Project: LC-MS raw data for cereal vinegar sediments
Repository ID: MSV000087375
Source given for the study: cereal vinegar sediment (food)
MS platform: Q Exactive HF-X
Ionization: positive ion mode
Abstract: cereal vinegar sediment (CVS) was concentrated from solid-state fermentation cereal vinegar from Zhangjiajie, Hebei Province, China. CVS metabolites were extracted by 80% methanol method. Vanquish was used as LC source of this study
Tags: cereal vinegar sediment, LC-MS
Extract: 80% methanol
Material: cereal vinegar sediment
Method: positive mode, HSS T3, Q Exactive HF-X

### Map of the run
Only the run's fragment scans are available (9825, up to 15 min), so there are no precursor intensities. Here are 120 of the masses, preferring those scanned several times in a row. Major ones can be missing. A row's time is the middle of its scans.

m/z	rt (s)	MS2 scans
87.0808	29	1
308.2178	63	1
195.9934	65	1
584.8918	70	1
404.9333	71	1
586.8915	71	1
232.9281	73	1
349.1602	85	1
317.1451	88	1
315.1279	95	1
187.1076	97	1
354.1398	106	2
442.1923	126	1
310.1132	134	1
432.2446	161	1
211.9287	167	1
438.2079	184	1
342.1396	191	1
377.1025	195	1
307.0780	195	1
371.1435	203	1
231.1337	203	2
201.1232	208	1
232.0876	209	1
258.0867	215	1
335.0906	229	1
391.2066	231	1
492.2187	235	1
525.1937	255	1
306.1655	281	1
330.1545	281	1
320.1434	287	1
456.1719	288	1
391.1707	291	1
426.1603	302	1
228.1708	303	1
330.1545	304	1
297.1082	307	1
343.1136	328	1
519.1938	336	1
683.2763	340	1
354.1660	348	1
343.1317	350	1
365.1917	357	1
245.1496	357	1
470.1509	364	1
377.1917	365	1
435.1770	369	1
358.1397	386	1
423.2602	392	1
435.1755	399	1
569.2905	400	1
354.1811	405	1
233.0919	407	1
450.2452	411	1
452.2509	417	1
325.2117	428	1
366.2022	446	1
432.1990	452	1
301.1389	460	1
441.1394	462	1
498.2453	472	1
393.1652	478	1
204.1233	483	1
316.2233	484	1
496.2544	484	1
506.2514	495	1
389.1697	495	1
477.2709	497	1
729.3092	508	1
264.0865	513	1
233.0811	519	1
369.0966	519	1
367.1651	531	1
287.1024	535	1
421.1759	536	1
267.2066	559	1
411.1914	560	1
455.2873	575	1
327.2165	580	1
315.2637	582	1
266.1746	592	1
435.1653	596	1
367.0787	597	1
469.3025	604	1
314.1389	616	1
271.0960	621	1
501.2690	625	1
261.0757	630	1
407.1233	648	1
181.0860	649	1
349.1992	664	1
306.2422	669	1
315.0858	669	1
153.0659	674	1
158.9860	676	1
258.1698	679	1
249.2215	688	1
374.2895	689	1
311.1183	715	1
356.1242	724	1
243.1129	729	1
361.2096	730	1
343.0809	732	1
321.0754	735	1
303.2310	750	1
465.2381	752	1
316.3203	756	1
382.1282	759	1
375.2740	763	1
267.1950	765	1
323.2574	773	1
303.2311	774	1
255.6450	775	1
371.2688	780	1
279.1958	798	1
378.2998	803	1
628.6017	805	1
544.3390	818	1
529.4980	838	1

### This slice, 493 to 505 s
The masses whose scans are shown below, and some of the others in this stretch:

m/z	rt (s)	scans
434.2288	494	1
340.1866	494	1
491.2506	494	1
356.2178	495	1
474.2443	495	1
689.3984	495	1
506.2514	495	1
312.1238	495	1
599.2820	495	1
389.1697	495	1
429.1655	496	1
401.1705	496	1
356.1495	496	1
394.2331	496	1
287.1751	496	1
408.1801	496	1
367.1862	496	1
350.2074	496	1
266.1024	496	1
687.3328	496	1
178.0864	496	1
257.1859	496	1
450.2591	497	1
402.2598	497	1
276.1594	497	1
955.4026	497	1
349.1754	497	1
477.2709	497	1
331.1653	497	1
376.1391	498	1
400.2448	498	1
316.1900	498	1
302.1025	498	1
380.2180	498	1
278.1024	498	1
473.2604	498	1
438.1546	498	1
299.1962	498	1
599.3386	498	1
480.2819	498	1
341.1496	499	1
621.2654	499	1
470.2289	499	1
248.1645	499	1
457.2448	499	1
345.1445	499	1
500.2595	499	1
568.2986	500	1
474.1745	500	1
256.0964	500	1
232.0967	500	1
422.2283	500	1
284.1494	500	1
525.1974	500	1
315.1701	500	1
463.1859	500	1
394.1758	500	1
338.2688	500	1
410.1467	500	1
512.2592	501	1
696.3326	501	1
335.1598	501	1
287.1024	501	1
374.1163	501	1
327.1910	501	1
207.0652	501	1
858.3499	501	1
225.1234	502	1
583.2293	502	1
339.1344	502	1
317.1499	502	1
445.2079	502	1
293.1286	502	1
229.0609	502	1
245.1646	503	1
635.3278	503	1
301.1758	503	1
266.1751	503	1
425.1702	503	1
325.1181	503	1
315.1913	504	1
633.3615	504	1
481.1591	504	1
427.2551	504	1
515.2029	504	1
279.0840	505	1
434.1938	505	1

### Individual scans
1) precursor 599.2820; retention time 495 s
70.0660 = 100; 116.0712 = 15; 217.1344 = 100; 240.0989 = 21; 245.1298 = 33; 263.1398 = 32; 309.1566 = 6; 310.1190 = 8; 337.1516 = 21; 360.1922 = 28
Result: Tentative composition C29H39N6O8+.

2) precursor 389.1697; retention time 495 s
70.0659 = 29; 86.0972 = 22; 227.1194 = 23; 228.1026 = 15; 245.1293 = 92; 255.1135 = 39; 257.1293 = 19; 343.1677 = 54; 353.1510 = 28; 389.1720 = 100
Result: Losses from the precursor: 2 H2O to 353.1510, C5H8O4 to 257.1293. Tentative composition C20H25N2O6+. May be an in-source fragment.

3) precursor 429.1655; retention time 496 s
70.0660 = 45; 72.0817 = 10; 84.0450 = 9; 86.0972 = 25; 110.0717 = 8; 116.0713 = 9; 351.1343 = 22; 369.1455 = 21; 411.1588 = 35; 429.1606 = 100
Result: Losses from the precursor: C2H4O2 to 369.1455. Small ions: 116.0713 C5H10NO2+, 86.0972 C5H12N+, 84.0450 C4H6NO+, 72.0817 C4H10N+, 70.0660 C4H8N+. Often a marker: 86.0972 (leucine or isoleucine immonium), 84.0450 (glutamate or glutamine fragment), 70.0660 (proline immonium); isomers are possible.

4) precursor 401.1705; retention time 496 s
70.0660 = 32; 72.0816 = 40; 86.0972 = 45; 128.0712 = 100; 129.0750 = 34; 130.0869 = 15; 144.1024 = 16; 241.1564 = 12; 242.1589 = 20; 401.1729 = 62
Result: Assigned product ions: 144.1024 C7H14NO2+, 130.0869 C6H12NO2+, 128.0712 C6H10NO2+, 86.0972 C5H12N+, 72.0816 C4H10N+, 70.0660 C4H8N+. Tentative composition C21H25N2O6+.

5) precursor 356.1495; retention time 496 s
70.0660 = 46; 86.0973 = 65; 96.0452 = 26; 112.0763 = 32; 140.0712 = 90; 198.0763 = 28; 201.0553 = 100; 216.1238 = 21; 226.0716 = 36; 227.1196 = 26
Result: Small ions: 140.0712 C7H10NO2+, 112.0763 C6H10NO+, 96.0452 C5H6NO+, 86.0973 C5H12N+, 70.0660 C4H8N+. Often a marker: 86.0973 (leucine or isoleucine immonium), 70.0660 (proline immonium); isomers are possible.

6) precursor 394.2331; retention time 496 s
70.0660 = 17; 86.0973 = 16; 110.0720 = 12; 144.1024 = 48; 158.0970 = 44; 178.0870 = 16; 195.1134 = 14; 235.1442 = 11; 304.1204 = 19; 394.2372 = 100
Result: Assigned product ions: 158.0970 C11H12N+, 144.1024 C7H14NO2+, 70.0660 C4H8N+. Tentative composition C20H32N3O5+.

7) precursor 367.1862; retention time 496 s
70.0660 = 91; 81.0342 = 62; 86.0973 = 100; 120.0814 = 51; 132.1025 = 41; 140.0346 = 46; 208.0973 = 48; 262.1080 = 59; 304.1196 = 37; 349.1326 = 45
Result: Likely formula C18H26N2O6 ([M+H]+, ion C18H27N2O6+).

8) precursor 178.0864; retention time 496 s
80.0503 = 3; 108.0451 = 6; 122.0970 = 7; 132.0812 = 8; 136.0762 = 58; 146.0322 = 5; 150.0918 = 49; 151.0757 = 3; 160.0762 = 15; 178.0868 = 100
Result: Composition C10H12NO2+; not identified further. May be an in-source fragment.

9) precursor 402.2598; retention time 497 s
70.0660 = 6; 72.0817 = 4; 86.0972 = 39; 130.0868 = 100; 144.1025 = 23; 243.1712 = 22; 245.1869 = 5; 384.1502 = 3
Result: Likely formula C19H35N3O6 ([M+H]+, ion C19H36N3O6+).

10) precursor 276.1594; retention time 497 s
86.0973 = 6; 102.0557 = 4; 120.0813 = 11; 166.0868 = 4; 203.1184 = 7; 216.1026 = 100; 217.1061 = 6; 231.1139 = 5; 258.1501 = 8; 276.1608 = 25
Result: Fragment formulas: 258.1501 C16H20NO2+, 216.1026 C13H14NO2+, 120.0813 C8H10N+. Likely formula C16H21NO3 ([M+H]+, ion C16H22NO3+).

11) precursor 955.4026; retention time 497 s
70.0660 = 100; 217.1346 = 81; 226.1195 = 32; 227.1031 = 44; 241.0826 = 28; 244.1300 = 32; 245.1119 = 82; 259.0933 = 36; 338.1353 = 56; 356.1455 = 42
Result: Small ions: 70.0660 C4H8N+. Often a marker: 70.0660 (proline immonium); isomers are possible.

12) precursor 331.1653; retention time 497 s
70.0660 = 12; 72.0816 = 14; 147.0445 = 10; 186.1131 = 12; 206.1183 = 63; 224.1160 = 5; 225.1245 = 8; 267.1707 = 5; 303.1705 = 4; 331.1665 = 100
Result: Likely formula C18H22N2O4 ([M+H]+, ion C18H23N2O4+).

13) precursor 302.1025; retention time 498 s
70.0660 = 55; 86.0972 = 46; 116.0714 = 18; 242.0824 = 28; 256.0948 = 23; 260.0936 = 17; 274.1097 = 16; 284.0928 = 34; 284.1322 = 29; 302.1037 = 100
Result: Likely formula C16H15NO5 ([M+H]+, ion C16H16NO5+).
Chance of each structure for C16H15NO5 [M+H]+: O=C(NC(Cc1ccccc1)C(=O)O)c1cccc(O)c1O (in silico): 7% | O=C(NC(Cc1ccccc1)C(=O)O)c1cc(O)ccc1O (in silico): 5% | other: 88%

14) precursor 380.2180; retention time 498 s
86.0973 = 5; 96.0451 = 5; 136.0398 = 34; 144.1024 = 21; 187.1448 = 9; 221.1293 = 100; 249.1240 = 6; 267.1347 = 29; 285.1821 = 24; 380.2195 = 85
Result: Composition C19H30N3O5+; not identified further. Likely class: Carboxylic acids and derivatives.

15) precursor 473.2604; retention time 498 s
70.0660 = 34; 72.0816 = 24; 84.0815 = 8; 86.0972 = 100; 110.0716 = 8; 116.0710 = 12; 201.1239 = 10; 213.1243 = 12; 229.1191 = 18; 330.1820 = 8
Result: Tentative composition C21H37N4O8+.

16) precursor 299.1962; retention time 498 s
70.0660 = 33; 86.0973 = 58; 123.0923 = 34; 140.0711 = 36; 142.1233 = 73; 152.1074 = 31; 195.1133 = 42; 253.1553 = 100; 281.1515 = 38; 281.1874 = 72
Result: Assigned ions: 281.1874 C15H25N2O3+, 253.1553 C13H21N2O3+, 142.1233 C8H16NO+, 86.0973 C5H12N+. Formula only (level 4): C15H26N2O4, [M+H]+.

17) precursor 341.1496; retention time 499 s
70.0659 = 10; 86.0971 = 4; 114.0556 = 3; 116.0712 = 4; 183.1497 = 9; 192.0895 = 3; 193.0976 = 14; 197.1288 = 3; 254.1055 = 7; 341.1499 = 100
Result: Likely formula C19H20N2O4 ([M+H]+, ion C19H21N2O4+).

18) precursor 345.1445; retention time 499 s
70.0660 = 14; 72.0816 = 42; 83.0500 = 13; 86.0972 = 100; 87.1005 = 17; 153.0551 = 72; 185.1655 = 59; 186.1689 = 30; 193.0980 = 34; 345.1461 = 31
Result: Peaks explained: 153.0551 C8H9O3+, 86.0972 C5H12N+, 72.0816 C4H10N+. Composition C18H21N2O5+; not identified further.

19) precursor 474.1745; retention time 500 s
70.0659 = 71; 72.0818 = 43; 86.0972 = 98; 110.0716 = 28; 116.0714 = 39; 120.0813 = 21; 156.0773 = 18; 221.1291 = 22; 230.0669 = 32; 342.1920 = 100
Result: Small ions: 120.0813 C8H10N+, 116.0714 C5H10NO2+, 110.0716 C5H8N3+, 86.0972 C5H12N+, 70.0659 C4H8N+. Often a marker: 120.0813 (phenylalanine immonium), 110.0716 (histidine immonium), 86.0972 (leucine or isoleucine immonium); isomers are possible.

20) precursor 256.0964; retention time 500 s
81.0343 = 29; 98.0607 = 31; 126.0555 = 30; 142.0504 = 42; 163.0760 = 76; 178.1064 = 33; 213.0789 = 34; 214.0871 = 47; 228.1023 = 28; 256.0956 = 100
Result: Composition C15H14NO3+; not identified further.

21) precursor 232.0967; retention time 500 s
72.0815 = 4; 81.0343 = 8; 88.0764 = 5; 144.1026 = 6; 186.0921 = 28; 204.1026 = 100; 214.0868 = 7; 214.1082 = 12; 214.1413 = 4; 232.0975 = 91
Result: Composition C13H14NO3+; not identified further.

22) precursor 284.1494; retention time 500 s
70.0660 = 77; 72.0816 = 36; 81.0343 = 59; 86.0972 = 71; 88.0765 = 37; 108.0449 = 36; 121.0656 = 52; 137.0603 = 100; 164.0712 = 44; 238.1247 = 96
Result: Tentative composition C14H22NO5+.

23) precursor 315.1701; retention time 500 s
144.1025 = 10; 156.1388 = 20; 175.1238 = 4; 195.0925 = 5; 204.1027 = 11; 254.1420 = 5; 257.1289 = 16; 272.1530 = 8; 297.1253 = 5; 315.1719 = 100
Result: Likely formula C18H22N2O3 ([M+H]+, ion C18H23N2O3+).

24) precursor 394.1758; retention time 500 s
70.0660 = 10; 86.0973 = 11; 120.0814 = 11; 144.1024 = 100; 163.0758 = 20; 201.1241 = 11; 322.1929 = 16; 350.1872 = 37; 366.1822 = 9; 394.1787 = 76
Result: Losses from the precursor: CO2 to 350.1872. Small ions: 144.1024 C7H14NO2+, 120.0814 C8H10N+, 86.0973 C5H12N+, 70.0660 C4H8N+. Tentative formulas, best first: C22H24N3O4+, score 0.81. The first would be C22H23N3O4 as [M+H]+.

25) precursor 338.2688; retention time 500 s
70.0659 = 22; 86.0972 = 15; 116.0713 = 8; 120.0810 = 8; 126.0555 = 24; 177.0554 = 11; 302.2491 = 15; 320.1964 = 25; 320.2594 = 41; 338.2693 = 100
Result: Composition C20H36NO3+; not identified further.

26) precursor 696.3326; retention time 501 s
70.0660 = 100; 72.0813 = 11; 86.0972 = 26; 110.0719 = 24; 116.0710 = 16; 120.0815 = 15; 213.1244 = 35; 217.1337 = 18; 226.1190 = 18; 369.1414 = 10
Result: Small ions: 120.0815 C8H10N+, 116.0710 C5H10NO2+, 110.0719 C5H8N3+, 86.0972 C5H12N+, 70.0660 C4H8N+. Often a marker: 120.0815 (phenylalanine immonium), 110.0719 (histidine immonium), 86.0972 (leucine or isoleucine immonium); isomers are possible.

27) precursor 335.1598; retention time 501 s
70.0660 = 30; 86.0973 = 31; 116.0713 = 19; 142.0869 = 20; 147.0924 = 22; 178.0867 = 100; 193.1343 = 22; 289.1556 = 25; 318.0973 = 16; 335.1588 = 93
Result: Fragments: 289.1556 C16H21N2O3+, 193.1343 C11H17N2O+, 178.0867 C10H12NO2+, 147.0924 C9H11N2+, 86.0973 C5H12N+, 70.0660 C4H8N+. Tentative composition C17H23N2O5+.

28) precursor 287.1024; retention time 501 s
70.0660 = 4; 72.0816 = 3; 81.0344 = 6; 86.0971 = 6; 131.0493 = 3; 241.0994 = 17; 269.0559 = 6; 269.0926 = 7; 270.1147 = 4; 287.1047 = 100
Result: Losses from the precursor: H2O to 269.0926. Assigned ions: 269.0926 C15H13N2O3+, 81.0344 C5H5O+. Composition C15H15N2O4+; not identified further.

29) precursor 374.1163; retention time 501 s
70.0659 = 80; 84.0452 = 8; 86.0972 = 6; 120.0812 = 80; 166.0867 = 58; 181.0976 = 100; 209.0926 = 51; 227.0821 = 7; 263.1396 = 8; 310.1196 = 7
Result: Tentative formulas, best first: C18H20N3O4S+, score 0.76. The first would be C18H19N3O4S as [M+H]+. Assuming C18H20N3O4S+: assigned product ions: 209.0926 C10H13N2O3+, 181.0976 C9H13N2O2+, 166.0867 C9H12NO2+, 120.0812 C8H10N+, 84.0452 C4H6NO+, 70.0659 C4H8N+.

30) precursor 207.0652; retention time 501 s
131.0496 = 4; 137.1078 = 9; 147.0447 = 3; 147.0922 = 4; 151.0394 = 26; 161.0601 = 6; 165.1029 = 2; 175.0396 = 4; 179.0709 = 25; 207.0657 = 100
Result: Composition C11H11O4+; not identified further.
Chance of each structure for C11H12O5 [M+H-H2O]+: 4-(4-hydroxy-3-methoxyphenyl)-4-oxobutanoic acid, COc1cc(C(=O)CCC(=O)O)ccc1O: 14% | other: 86%

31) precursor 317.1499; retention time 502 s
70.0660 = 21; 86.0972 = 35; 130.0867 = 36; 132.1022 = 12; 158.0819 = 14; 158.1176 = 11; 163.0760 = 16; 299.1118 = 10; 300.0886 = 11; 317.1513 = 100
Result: Fragment formulas: 130.0867 C6H12NO2+, 86.0972 C5H12N+, 70.0660 C4H8N+. Tentative composition C17H21N2O4+.

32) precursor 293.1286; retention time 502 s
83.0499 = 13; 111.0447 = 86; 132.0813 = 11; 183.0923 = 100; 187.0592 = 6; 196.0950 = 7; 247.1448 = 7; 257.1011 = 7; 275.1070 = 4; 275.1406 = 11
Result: Assigned product ions: 183.0923 C12H11N2+, 132.0813 C9H10N+, 111.0447 C6H7O2+, 83.0499 C5H7O+. Tentative composition C18H17N2O2+.

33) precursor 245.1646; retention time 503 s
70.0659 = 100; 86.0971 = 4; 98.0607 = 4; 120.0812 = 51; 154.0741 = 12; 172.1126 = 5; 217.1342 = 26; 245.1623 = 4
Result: Composition C15H21N2O+; not identified further.

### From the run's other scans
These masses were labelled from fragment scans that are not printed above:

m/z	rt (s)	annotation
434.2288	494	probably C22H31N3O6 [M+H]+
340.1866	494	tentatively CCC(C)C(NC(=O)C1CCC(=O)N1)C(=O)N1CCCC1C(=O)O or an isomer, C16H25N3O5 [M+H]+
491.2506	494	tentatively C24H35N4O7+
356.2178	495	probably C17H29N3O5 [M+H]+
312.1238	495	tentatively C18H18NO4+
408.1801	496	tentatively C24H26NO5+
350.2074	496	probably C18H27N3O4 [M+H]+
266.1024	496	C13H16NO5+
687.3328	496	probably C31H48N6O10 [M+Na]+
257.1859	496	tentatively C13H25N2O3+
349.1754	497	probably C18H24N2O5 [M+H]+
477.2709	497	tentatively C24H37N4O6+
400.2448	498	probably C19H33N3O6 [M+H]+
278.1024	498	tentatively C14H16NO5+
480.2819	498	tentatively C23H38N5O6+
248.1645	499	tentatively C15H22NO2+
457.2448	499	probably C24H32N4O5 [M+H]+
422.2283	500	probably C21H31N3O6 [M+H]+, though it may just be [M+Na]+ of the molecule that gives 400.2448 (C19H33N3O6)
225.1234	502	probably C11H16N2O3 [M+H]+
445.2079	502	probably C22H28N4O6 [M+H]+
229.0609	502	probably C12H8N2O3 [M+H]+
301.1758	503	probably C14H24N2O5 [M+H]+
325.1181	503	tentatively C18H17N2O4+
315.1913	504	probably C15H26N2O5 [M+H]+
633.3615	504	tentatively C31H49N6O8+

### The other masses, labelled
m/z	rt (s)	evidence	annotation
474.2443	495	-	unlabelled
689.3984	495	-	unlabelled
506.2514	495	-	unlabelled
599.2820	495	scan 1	tentatively C29H39N6O8+
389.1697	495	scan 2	tentatively C20H25N2O6+
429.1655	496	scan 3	unlabelled
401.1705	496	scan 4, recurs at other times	tentatively C21H25N2O6+ (perhaps background, or a peak's tail)
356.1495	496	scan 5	unlabelled
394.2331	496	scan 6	tentatively C20H32N3O5+
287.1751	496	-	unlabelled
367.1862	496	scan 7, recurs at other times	probably C18H26N2O6 [M+H]+ (perhaps background, or a peak's tail)
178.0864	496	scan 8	C10H12NO2+
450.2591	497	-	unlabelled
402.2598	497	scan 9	probably C19H35N3O6 [M+H]+
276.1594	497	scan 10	probably C16H21NO3 [M+H]+
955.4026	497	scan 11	unlabelled
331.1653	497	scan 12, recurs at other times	probably C18H22N2O4 [M+H]+ (perhaps background, or a peak's tail)
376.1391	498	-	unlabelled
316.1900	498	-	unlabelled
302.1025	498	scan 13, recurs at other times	probably C16H15NO5 [M+H]+ (perhaps background, or a peak's tail)
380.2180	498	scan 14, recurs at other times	C19H30N3O5+ (perhaps background, or a peak's tail)
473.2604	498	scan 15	tentatively C21H37N4O8+
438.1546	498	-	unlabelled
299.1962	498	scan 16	probably C15H26N2O4 [M+H]+
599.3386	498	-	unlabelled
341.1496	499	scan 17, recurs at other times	probably C19H20N2O4 [M+H]+ (perhaps background, or a peak's tail)
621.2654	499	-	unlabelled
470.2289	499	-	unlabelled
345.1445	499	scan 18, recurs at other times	C18H21N2O5+ (perhaps background, or a peak's tail)
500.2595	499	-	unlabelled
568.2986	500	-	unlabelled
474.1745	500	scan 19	unlabelled
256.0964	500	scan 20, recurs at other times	C15H14NO3+ (perhaps background, or a peak's tail)
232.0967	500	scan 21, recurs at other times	C13H14NO3+ (perhaps background, or a peak's tail)
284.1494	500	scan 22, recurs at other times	tentatively C14H22NO5+ (perhaps background, or a peak's tail)
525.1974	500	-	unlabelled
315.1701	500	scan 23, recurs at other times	probably C18H22N2O3 [M+H]+ (perhaps background, or a peak's tail)
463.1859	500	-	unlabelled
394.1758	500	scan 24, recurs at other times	unlabelled (perhaps background, or a peak's tail)
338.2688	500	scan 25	C20H36NO3+
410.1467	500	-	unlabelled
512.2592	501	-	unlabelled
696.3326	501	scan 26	unlabelled
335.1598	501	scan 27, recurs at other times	tentatively C17H23N2O5+ (perhaps background, or a peak's tail)
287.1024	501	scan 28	probably C15H15N2O4+
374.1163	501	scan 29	unlabelled
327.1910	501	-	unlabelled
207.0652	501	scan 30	C11H11O4+
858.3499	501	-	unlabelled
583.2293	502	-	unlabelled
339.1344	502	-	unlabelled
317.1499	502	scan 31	tentatively C17H21N2O4+
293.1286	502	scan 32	tentatively C18H17N2O2+
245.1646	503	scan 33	C15H21N2O+
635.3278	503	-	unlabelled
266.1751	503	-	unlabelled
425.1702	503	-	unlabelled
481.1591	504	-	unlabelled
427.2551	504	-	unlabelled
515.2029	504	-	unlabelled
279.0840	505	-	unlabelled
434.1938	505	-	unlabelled